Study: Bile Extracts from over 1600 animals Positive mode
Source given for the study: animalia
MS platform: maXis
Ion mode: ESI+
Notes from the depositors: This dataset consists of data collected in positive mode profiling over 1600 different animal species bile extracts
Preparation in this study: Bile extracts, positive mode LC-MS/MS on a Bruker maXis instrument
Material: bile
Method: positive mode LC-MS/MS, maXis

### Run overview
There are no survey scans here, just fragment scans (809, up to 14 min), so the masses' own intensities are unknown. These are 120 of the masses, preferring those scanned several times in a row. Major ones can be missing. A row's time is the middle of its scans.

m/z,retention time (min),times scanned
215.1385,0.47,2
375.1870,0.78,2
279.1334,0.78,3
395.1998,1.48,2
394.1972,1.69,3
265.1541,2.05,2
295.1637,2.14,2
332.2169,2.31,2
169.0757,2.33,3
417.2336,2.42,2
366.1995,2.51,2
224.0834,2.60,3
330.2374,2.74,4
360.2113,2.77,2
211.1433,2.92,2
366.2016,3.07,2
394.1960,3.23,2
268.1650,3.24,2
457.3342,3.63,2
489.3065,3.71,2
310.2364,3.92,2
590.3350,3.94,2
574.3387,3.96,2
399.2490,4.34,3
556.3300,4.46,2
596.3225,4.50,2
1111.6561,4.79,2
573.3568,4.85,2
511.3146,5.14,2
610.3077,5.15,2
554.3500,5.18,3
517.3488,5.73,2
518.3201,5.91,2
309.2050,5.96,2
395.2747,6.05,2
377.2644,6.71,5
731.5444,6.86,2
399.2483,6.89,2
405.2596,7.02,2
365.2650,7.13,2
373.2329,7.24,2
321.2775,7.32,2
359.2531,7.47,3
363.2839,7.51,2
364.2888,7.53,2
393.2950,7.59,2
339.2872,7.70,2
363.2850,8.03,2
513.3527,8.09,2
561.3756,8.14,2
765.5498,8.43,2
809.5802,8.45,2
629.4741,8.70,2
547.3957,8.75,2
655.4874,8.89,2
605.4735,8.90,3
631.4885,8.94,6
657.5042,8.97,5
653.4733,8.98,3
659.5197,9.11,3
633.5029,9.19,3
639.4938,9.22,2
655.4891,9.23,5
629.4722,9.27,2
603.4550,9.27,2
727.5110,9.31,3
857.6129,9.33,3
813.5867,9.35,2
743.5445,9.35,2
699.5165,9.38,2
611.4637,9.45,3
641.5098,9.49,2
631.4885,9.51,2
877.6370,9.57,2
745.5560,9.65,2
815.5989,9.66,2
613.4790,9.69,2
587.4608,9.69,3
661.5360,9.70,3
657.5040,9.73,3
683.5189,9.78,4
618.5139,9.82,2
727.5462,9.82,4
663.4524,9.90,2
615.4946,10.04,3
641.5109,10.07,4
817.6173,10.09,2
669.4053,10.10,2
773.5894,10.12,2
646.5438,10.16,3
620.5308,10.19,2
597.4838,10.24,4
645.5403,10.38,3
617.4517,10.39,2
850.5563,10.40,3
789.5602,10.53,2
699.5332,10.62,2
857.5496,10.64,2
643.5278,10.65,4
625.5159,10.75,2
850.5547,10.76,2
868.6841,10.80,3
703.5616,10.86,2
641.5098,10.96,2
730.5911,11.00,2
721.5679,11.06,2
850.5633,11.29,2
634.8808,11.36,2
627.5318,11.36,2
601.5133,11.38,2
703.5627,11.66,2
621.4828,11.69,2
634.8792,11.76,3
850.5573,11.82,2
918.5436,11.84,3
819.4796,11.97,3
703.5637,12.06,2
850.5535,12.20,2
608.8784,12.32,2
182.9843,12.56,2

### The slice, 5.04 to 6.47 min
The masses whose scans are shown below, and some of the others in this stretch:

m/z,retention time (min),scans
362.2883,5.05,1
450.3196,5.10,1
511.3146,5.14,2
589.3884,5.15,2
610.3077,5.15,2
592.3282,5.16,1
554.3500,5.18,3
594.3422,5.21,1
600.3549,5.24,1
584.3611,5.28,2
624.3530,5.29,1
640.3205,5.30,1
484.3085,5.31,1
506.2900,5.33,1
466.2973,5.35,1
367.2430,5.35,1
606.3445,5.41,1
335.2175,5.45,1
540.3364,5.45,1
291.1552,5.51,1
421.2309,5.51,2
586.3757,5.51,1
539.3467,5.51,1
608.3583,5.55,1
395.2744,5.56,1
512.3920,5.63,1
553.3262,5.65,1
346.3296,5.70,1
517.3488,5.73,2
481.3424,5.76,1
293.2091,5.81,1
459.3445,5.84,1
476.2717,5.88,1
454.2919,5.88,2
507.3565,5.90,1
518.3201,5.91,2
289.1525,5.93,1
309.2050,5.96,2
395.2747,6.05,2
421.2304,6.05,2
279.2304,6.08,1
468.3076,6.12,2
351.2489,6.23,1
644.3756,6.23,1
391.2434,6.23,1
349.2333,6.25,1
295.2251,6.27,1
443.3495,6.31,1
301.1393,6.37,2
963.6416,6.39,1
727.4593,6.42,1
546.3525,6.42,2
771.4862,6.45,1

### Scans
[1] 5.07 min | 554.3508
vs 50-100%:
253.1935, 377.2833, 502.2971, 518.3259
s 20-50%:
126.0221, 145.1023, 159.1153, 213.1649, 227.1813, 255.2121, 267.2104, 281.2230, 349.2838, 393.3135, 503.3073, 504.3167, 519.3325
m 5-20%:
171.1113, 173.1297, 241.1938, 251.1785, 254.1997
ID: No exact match. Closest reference: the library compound, CC(CCC(O)C(C)C(=O)NCCS(=O)(=O)O)C1CCC2C3C(O)CC4CC(O)CCC4(C)C3CC(O)C12C ([M+H-H2O]+ 556.3303), shifted by -1.9793 (+CH2 -O). That gives C30H52NO6S+. The formula is firmer than the structure.
Peak formulas, by exact mass: 126.0221 C2H8NO3S+; 159.1153 C12H15+; 213.1649 C13H25S+; 227.1813 C14H27S+; 241.1938 C18H25+; 253.1935 C19H25+; 255.2121 C16H31S+; 267.2104 C20H27+; 393.3135 C28H41O+; 502.2971 C29H44NO4S+; 518.3259 C30H48NO4S+ (loss of 2 H2O)

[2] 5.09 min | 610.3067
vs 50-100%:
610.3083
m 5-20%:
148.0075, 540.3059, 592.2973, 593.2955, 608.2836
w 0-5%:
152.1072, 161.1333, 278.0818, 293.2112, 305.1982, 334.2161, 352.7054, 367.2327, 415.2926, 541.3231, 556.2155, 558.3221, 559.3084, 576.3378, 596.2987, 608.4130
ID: Mass differences fit H2O to 592.2973. By mass alone: 152.1072 C9H14NO+.

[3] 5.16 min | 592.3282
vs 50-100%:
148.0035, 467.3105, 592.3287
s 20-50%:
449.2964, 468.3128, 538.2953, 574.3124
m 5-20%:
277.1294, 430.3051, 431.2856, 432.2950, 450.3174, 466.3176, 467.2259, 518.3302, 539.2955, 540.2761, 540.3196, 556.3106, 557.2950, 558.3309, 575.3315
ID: Ion formula probably C30H51NNaO7S+. Confidence 0.87. Class: Steroids and steroid derivatives.
Peak formulas, by exact mass: 467.3105 C28H44NaO4+ (loss of C2H7NO3S); 518.3302 C30H48NO4S+; 539.2955 C27H48NaO7S+ (loss of C3H3N); 574.3124 C30H49NNaO6S+ (loss of H2O); 592.3287 C30H51NNaO7S+ (precursor)

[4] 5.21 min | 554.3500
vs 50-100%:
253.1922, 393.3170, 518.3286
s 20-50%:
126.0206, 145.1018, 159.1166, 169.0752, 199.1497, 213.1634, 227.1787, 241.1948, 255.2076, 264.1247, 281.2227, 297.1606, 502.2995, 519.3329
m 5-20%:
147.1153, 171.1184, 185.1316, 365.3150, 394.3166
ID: Composition C30H52NO6S+; not identified further. Confidence 0.97. Class: Steroids and steroid derivatives.
Peak formulas, by exact mass: 126.0206 C2H8NO3S+; 145.1018 C11H13+; 147.1153 C11H15+; 159.1166 C12H15+; 171.1184 C10H19S+; 185.1316 C14H17+; 199.1497 C12H23S+; 213.1634 C16H21+; 227.1787 C17H23+; 241.1948 C18H25+; 253.1922 C19H25+; 264.1247 C11H22NO4S+; 297.1606 C23H21+; 394.3166 C20H44NO6+ (loss of C10H8S); 502.2995 C29H44NO4S+; 518.3286 C30H48NO4S+ (loss of 2 H2O)

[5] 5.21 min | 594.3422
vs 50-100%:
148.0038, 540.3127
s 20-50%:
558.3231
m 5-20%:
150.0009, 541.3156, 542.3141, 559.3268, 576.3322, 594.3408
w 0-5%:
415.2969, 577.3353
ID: Level 3: related to the [M+Na]+ ion of (((3a,7a,14a)-3,7,14-trihydroxy-24-oxocholan-24-yl)amino)ethanesulfonic acid, CC(CCC(=O)NCCS(=O)(=O)O)C1CCC2(O)C3C(O)CC4CC(O)CCC4(C)C3CCC12C, with +C4H8 (+56.0626 Da). So [M+Na]+ of C30H53NO7S. The formula is firmer than the structure.
Peak formulas, by exact mass: 148.0038 C2H7NNaO3S+; 576.3322 C30H51NNaO6S+ (loss of H2O); 594.3408 C30H53NNaO7S+ (precursor)

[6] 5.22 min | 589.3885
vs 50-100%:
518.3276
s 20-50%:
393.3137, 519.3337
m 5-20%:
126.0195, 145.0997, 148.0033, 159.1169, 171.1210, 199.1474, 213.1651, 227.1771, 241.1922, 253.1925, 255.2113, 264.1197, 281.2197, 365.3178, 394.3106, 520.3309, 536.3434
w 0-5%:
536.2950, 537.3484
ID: Elutes with scan 5, and the two masses fit one molecule, C30H53NO7S, as [M+Na]+ there and [M+NH4]+ here. So this ion is probably C30H57N2O7S+.
Peak formulas, by exact mass: 145.0997 C11H13+; 159.1169 C12H15+; 199.1474 C15H19+; 213.1651 C13H25S+; 227.1771 C17H23+; 253.1925 C19H25+; 281.2197 C16H29N2O2+; 518.3276 C30H48NO4S+
Possible structures for C30H53NO7S [M+NH4]+ (probability): CCC1C2CC(O)CCC2(C)C2CC(O)C3(C)C(C(C)CC(C)C(=O)NCCS(=O)(=O)O)CCC3C2C1(C)O, p=11%; CC(CCC(C)C1CCC2C3C(O)CC4CC(O)CCC4(C)C3CC(O)C12C)C(C)C(=O)NCCS(=O)(=O)O (in silico), p=5%; something else, p=84%

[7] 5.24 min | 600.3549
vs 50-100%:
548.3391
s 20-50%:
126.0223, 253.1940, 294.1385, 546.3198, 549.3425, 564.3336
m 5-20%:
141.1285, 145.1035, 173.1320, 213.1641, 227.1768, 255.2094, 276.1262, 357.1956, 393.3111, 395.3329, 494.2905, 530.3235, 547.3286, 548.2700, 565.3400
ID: Ion formula probably C31H54NO8S+. Confidence 0.55.
Peak formulas, by exact mass: 126.0223 C2H8NO3S+; 145.1035 C8H17S+; 173.1320 C13H17+; 213.1641 C16H21+; 227.1768 C17H23+; 253.1940 C19H25+; 255.2094 C19H27+; 276.1262 C12H22NO4S+; 393.3111 C28H41O+; 395.3329 C25H47OS+; 494.2905 C27H44NO5S+ (loss of C4H10O3); 547.3286 C28H51O8S+ (loss of C3H3N); 564.3336 C31H50NO6S+ (loss of 2 H2O)
Possible structures for C31H53NO8S [M+H]+ (probability): CC(CCC(=O)N(CCS(=O)(=O)O)C1CCOCC1)C1CCC2C3C(O)CC4CC(O)CCC4(C)C3CC(O)C12C, p=10%; something else, p=90%

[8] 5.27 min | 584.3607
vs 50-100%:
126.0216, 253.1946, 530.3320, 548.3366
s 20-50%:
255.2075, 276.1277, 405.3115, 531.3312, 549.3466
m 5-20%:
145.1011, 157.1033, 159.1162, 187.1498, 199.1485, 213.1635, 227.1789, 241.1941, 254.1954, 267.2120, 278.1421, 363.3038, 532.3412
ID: Level 3: related to the [M+H-H2O]+ ion of a known compound, CC(CCC(O)C(C)C(=O)NCCS(=O)(=O)O)C1CCC2C3C(O)CC4CC(O)CCC4(C)C3CC(O)C12C, with +C2H4 (+28.0313 Da). Ion formula C31H54NO7S+. The scaffold is a hypothesis.
Peak formulas, by exact mass: 126.0216 C2H8NO3S+; 145.1011 C11H13+; 157.1033 C9H17S+; 159.1162 C12H15+; 187.1498 C11H23S+; 199.1485 C15H19+; 213.1635 C16H21+; 227.1789 C17H23+; 241.1941 C18H25+; 253.1946 C19H25+; 267.2120 C17H31S+; 405.3115 C29H41O+; 530.3320 C31H48NO4S+ (loss of 3 H2O); 531.3312 C28H51O7S+ (loss of C3H3N); 548.3366 C31H50NO5S+ (loss of 2 H2O)

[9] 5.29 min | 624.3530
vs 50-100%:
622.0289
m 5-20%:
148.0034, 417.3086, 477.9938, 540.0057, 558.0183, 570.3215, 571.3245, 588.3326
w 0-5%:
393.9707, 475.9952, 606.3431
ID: Mass differences fit 2 H2O to 588.3326, 3 H2O to 570.3215.

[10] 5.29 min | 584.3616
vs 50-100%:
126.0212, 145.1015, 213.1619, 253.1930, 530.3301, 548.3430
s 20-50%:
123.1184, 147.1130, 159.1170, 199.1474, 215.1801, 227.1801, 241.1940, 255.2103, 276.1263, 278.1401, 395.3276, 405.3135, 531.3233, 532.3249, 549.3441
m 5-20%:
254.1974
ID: Composition C31H54NO7S+; not identified further. Confidence 0.99.
Peak formulas, by exact mass: 126.0212 C2H8NO3S+; 145.1015 C11H13+; 159.1170 C12H15+; 199.1474 C15H19+; 213.1619 C16H21+; 215.1801 C16H23+; 241.1940 C18H25+; 253.1930 C19H25+; 255.2103 C19H27+; 276.1263 C12H22NO4S+; 278.1401 C12H24NO4S+; 395.3276 C28H43O+; 405.3135 C29H41O+; 530.3301 C31H48NO4S+ (loss of 3 H2O); 532.3249 C27H50NO7S+ (loss of C4H4)
Possible structures for C31H53NO7S [M+H]+ (probability): CC(C)C(C=CC(C)C1CCC2C3C(O)CC4CC(O)CCC4(C)C3CC(O)C12C)CC(=O)NCCS(=O)(=O)O (in silico), p=12%; something else, p=88%

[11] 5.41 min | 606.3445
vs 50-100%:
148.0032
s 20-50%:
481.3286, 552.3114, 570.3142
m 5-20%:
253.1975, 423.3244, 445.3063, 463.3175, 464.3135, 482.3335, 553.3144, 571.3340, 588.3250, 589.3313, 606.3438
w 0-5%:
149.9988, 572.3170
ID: Ion formula probably C31H53NNaO7S+. Confidence 0.57.
Peak formulas, by exact mass: 149.9988 C5H5NNaOS+; 253.1975 C16H29S+; 606.3438 C31H53NNaO7S+ (precursor)

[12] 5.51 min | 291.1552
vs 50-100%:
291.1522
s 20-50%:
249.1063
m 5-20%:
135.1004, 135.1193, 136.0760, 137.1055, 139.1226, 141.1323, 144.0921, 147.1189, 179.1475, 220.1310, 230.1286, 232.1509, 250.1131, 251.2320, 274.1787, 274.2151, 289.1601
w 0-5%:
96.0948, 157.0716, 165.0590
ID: By mass alone: 139.1226 C8H15N2+, 136.0760 C8H10NO+, 135.1004 C6H15O3+.

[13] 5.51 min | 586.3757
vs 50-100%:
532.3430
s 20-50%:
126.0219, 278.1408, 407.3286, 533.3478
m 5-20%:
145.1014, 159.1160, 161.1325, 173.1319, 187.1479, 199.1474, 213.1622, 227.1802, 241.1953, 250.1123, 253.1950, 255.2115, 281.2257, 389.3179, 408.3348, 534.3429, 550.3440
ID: Likely formula C31H55NO7S ([M+H]+, ion C31H56NO7S+). Confidence 0.80. Class: Steroids and steroid derivatives.
Peak formulas, by exact mass: 126.0219 C2H8NO3S+; 145.1014 C11H13+; 159.1160 C12H15+; 161.1325 C12H17+; 173.1319 C13H17+; 187.1479 C14H19+; 199.1474 C15H19+; 213.1622 C16H21+; 241.1953 C18H25+; 253.1950 C19H25+; 278.1408 C12H24NO4S+; 281.2257 C21H29+; 389.3179 C29H41+; 407.3286 C29H43O+; 532.3430 C31H50NO4S+ (loss of 3 H2O); 534.3429 C27H52NO7S+ (loss of C4H4)

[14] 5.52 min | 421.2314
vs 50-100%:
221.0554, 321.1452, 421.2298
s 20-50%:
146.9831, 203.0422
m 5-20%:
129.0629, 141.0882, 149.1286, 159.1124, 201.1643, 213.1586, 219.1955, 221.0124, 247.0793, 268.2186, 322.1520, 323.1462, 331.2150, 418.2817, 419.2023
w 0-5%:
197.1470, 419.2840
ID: Composition C18H39NaO7P+; not identified further.

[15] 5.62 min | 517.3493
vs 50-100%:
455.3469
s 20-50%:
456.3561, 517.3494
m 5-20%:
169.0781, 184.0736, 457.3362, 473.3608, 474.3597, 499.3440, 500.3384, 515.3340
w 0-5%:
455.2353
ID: Likely formula C29H50O6 ([M+Na]+, ion C29H50NaO6+). A better scan would help confirm this. Confidence 0.70.
Peak formulas, by exact mass: 455.3469 C28H48NaO3+ (loss of CH2O3); 473.3608 C28H50NaO4+ (loss of CO2); 517.3494 C29H50NaO6+ (precursor)

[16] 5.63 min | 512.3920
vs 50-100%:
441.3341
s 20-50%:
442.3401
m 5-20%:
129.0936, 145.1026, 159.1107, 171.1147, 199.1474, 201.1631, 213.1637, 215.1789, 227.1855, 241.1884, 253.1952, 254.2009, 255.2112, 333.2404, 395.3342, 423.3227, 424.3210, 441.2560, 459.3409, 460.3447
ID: Likely formula C29H50O6 ([M+NH4]+, ion C29H54NO6+). Confidence 0.98. Class: Steroids and steroid derivatives.
Peak formulas, by exact mass: 199.1474 C15H19+; 201.1631 C15H21+; 213.1637 C16H21+; 215.1789 C16H23+; 253.1952 C19H25+; 255.2112 C19H27+; 423.3227 C29H43O2+; 424.3210 C28H42NO2+; 441.3341 C29H45O3+

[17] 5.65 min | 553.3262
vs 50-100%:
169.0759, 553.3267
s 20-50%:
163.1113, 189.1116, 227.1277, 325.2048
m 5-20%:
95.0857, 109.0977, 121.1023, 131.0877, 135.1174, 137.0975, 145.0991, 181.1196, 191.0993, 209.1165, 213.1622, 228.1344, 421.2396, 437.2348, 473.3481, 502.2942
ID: By mass alone: 135.1174 C10H15+, 95.0857 C7H11+.

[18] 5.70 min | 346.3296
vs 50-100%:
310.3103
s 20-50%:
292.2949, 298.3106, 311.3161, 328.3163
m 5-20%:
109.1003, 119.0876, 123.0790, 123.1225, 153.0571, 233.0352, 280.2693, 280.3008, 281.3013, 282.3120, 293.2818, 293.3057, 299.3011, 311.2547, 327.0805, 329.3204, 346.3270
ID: Likely formula C20H43NO3 ([M+H]+, ion C20H44NO3+). Confidence 0.93.
Peak formulas, by exact mass: 109.1003 C8H13+; 123.0790 C8H11O+; 280.3008 C19H38N+; 293.2818 C20H37O+ (loss of 2 H2O + NH3); 298.3106 C19H40NO+ (loss of CH4O2); 310.3103 C20H40NO+ (loss of 2 H2O); 346.3270 C20H44NO3+ (precursor)

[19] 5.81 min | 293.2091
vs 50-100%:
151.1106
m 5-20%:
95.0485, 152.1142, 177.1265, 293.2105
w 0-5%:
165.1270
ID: Composition C18H29O3+; not identified further. Confidence 1.00.
Peak formulas, by exact mass: 95.0485 C6H7O+ (loss of C12H22O2); 151.1106 C10H15O+ (loss of C8H14O2); 165.1270 C11H17O+ (loss of C7H12O2); 177.1265 C12H17O+ (loss of C6H12O2); 293.2105 C18H29O3+ (precursor)

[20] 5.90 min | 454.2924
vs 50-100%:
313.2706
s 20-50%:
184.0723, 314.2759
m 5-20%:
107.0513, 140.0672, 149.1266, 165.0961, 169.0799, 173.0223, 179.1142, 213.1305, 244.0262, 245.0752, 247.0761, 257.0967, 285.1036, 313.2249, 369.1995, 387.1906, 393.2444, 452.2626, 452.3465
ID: Ion formula probably C21H45NO7P+. Confidence 0.74. Class: Glycerophospholipids.
Peak formulas, by exact mass: 184.0723 C5H15NO4P+; 313.2706 C19H37O3+ (loss of C2H8NO4P); 369.1995 C16H34O7P+ (loss of C5H11N)

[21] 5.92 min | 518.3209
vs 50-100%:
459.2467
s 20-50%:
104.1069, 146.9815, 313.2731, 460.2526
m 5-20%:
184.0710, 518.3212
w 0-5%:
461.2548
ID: [M+Na]+ of LPC 16:0, C24H50NO7P. Confidence 0.95.
Peak formulas, by exact mass: 104.1069 C5H14NO+; 146.9815 C2H5NaO4P+; 313.2731 C19H37O3+; 459.2467 C21H41NaO7P+ (loss of C3H9N); 518.3212 C24H50NNaO7P+ (precursor)

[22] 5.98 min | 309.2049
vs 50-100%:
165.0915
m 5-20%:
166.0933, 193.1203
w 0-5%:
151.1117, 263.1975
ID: Composition C18H29O4+; not identified further. Confidence 1.00.
Peak formulas, by exact mass: 151.1117 C10H15O+ (loss of C8H14O3); 165.0915 C10H13O2+ (loss of C8H16O2); 193.1203 C12H17O2+ (loss of C6H12O2); 263.1975 C17H27O2+ (loss of CH2O2)

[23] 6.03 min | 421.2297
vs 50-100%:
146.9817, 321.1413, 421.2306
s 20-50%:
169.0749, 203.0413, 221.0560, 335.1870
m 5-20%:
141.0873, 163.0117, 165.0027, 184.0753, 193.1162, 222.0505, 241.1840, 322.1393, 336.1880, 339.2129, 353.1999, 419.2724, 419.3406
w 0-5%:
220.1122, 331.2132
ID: Tentative: Tri(butoxyethyl)phosphate (C18H39O7P, [M+Na]+), CCCCOCCOP(=O)(OCCOCCCC)OCCOCCCC, or a close isomer. Compound class: Organic phosphoric acids and derivatives.
Peak formulas, by exact mass: 141.0873 C6H14NaO2+; 146.9817 C2H5NaO4P+; 321.1413 C12H27NaO6P+ (loss of C6H12O); 421.2306 C18H39NaO7P+ (precursor)

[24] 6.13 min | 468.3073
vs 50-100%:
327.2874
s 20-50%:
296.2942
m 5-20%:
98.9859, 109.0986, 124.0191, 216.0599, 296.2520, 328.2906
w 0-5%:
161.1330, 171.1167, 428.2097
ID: Lipid: LPE 17:0 (C22H46NO7P, [M+H]+). Branching and the place of the chain on the backbone are not determined.
Peak formulas, by exact mass: 161.1330 C12H17+; 171.1167 C13H15+; 296.2942 C19H38NO+ (loss of C3H9O6P); 327.2874 C20H39O3+ (loss of C2H8NO4P)

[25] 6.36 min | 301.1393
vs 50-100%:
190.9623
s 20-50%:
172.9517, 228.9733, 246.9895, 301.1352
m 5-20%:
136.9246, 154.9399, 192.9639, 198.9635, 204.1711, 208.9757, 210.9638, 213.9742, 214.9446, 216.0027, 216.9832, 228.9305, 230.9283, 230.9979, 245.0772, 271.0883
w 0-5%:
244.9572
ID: Ion formula probably C16H22NaO4+. This ion alone may not settle the call. Some main peaks are unassigned, so the spectrum may be mixed.

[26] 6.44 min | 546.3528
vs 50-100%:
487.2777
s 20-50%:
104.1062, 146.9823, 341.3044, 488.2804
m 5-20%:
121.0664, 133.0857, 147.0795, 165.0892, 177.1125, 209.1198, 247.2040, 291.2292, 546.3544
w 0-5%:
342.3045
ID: C26H54NO7P, [M+Na]+: LPC 18:0 or an isomer (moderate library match). Compound class: lysophosphatidylcholine.
Peak formulas, by exact mass: 104.1062 C5H14NO+; 146.9823 C2H5NaO4P+; 341.3044 C21H41O3+; 487.2777 C23H45NaO7P+ (loss of C3H9N); 546.3544 C26H54NNaO7P+ (precursor)

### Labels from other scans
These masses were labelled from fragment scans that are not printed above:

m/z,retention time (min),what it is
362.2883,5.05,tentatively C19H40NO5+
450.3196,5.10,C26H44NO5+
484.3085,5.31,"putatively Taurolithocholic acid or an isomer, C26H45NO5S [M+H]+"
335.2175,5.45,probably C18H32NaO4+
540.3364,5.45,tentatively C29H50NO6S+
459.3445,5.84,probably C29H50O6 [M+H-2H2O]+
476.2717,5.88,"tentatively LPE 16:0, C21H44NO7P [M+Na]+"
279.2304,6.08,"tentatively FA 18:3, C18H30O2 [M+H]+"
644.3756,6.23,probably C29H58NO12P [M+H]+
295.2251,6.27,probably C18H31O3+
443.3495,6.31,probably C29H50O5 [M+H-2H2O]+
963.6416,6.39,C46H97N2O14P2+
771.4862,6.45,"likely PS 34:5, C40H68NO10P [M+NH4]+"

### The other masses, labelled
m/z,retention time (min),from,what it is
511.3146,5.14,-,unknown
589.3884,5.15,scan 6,probably C30H53NO7S [M+NH4]+
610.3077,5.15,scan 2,unknown
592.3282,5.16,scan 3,tentatively C30H51NNaO7S+
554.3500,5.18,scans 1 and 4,C30H52NO6S+
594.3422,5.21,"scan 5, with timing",probably [M+Na]+ of the molecule that gives 589.3884 (C30H53NO7S)
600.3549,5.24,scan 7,tentatively C31H54NO8S+
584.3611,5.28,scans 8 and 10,C31H54NO7S+
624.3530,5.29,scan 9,unknown
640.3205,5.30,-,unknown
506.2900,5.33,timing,probably [M+Na]+ of the molecule that gives 484.3085 (putatively Taurolithocholic acid or an isomer)
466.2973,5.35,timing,probably [M+H-H2O]+ of the molecule that gives 484.3085 (putatively Taurolithocholic acid or an isomer)
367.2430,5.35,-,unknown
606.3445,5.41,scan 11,tentatively C31H53NNaO7S+
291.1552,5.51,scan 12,unknown
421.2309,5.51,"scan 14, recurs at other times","probably C18H39NaO7P+ (perhaps background, or a peak's tail)"
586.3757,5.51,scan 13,probably C31H55NO7S [M+H]+
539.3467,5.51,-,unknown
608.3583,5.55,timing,probably [M+Na]+ of the molecule that gives 586.3757 (C31H55NO7S)
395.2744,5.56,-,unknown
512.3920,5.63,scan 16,probably C29H50O6 [M+NH4]+
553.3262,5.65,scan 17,unknown
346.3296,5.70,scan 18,probably C20H43NO3 [M+H]+
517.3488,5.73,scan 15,probably C29H50O6 [M+Na]+
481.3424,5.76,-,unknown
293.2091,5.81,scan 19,C18H29O3+
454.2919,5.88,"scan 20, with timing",probably [M+H]+ of the molecule that gives 476.2717 (tentatively LPE 16:0)
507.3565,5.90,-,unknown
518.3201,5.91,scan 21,"LPC 16:0, C24H50NO7P [M+Na]+"
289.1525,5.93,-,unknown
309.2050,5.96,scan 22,C18H29O4+
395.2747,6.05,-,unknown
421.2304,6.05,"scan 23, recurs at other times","tentatively Tri(butoxyethyl)phosphate or an isomer, C18H39O7P [M+Na]+, usually a lab contaminant (perhaps background, or a peak's tail)"
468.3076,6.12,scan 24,"LPE 17:0, C22H46NO7P [M+H]+"
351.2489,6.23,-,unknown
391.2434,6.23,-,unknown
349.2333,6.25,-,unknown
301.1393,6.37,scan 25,tentatively C16H22NaO4+ (the spectrum may be mixed)
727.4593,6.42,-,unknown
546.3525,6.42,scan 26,"tentatively LPC 18:0 or an isomer, C26H54NO7P [M+Na]+"

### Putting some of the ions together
- At 5.15 min, 2 masses probably come from one molecule, C30H53NO7S: 589.3884 [M+NH4]+ and 594.3422 [M+Na]+.
- At 5.31 min, 3 masses probably come from one molecule, putatively Taurolithocholic acid or an isomer (C26H45NO5S): 484.3085 [M+H]+, 506.2900 [M+Na]+ and 466.2973 [M+H-H2O]+.
- At 5.51 min, 2 masses probably come from one molecule, C31H55NO7S: 586.3757 [M+H]+ and 608.3583 [M+Na]+.
- At 5.88 min, 2 masses probably come from one molecule, tentatively LPE 16:0 (C21H44NO7P): 476.2717 [M+Na]+ and 454.2919 [M+H]+.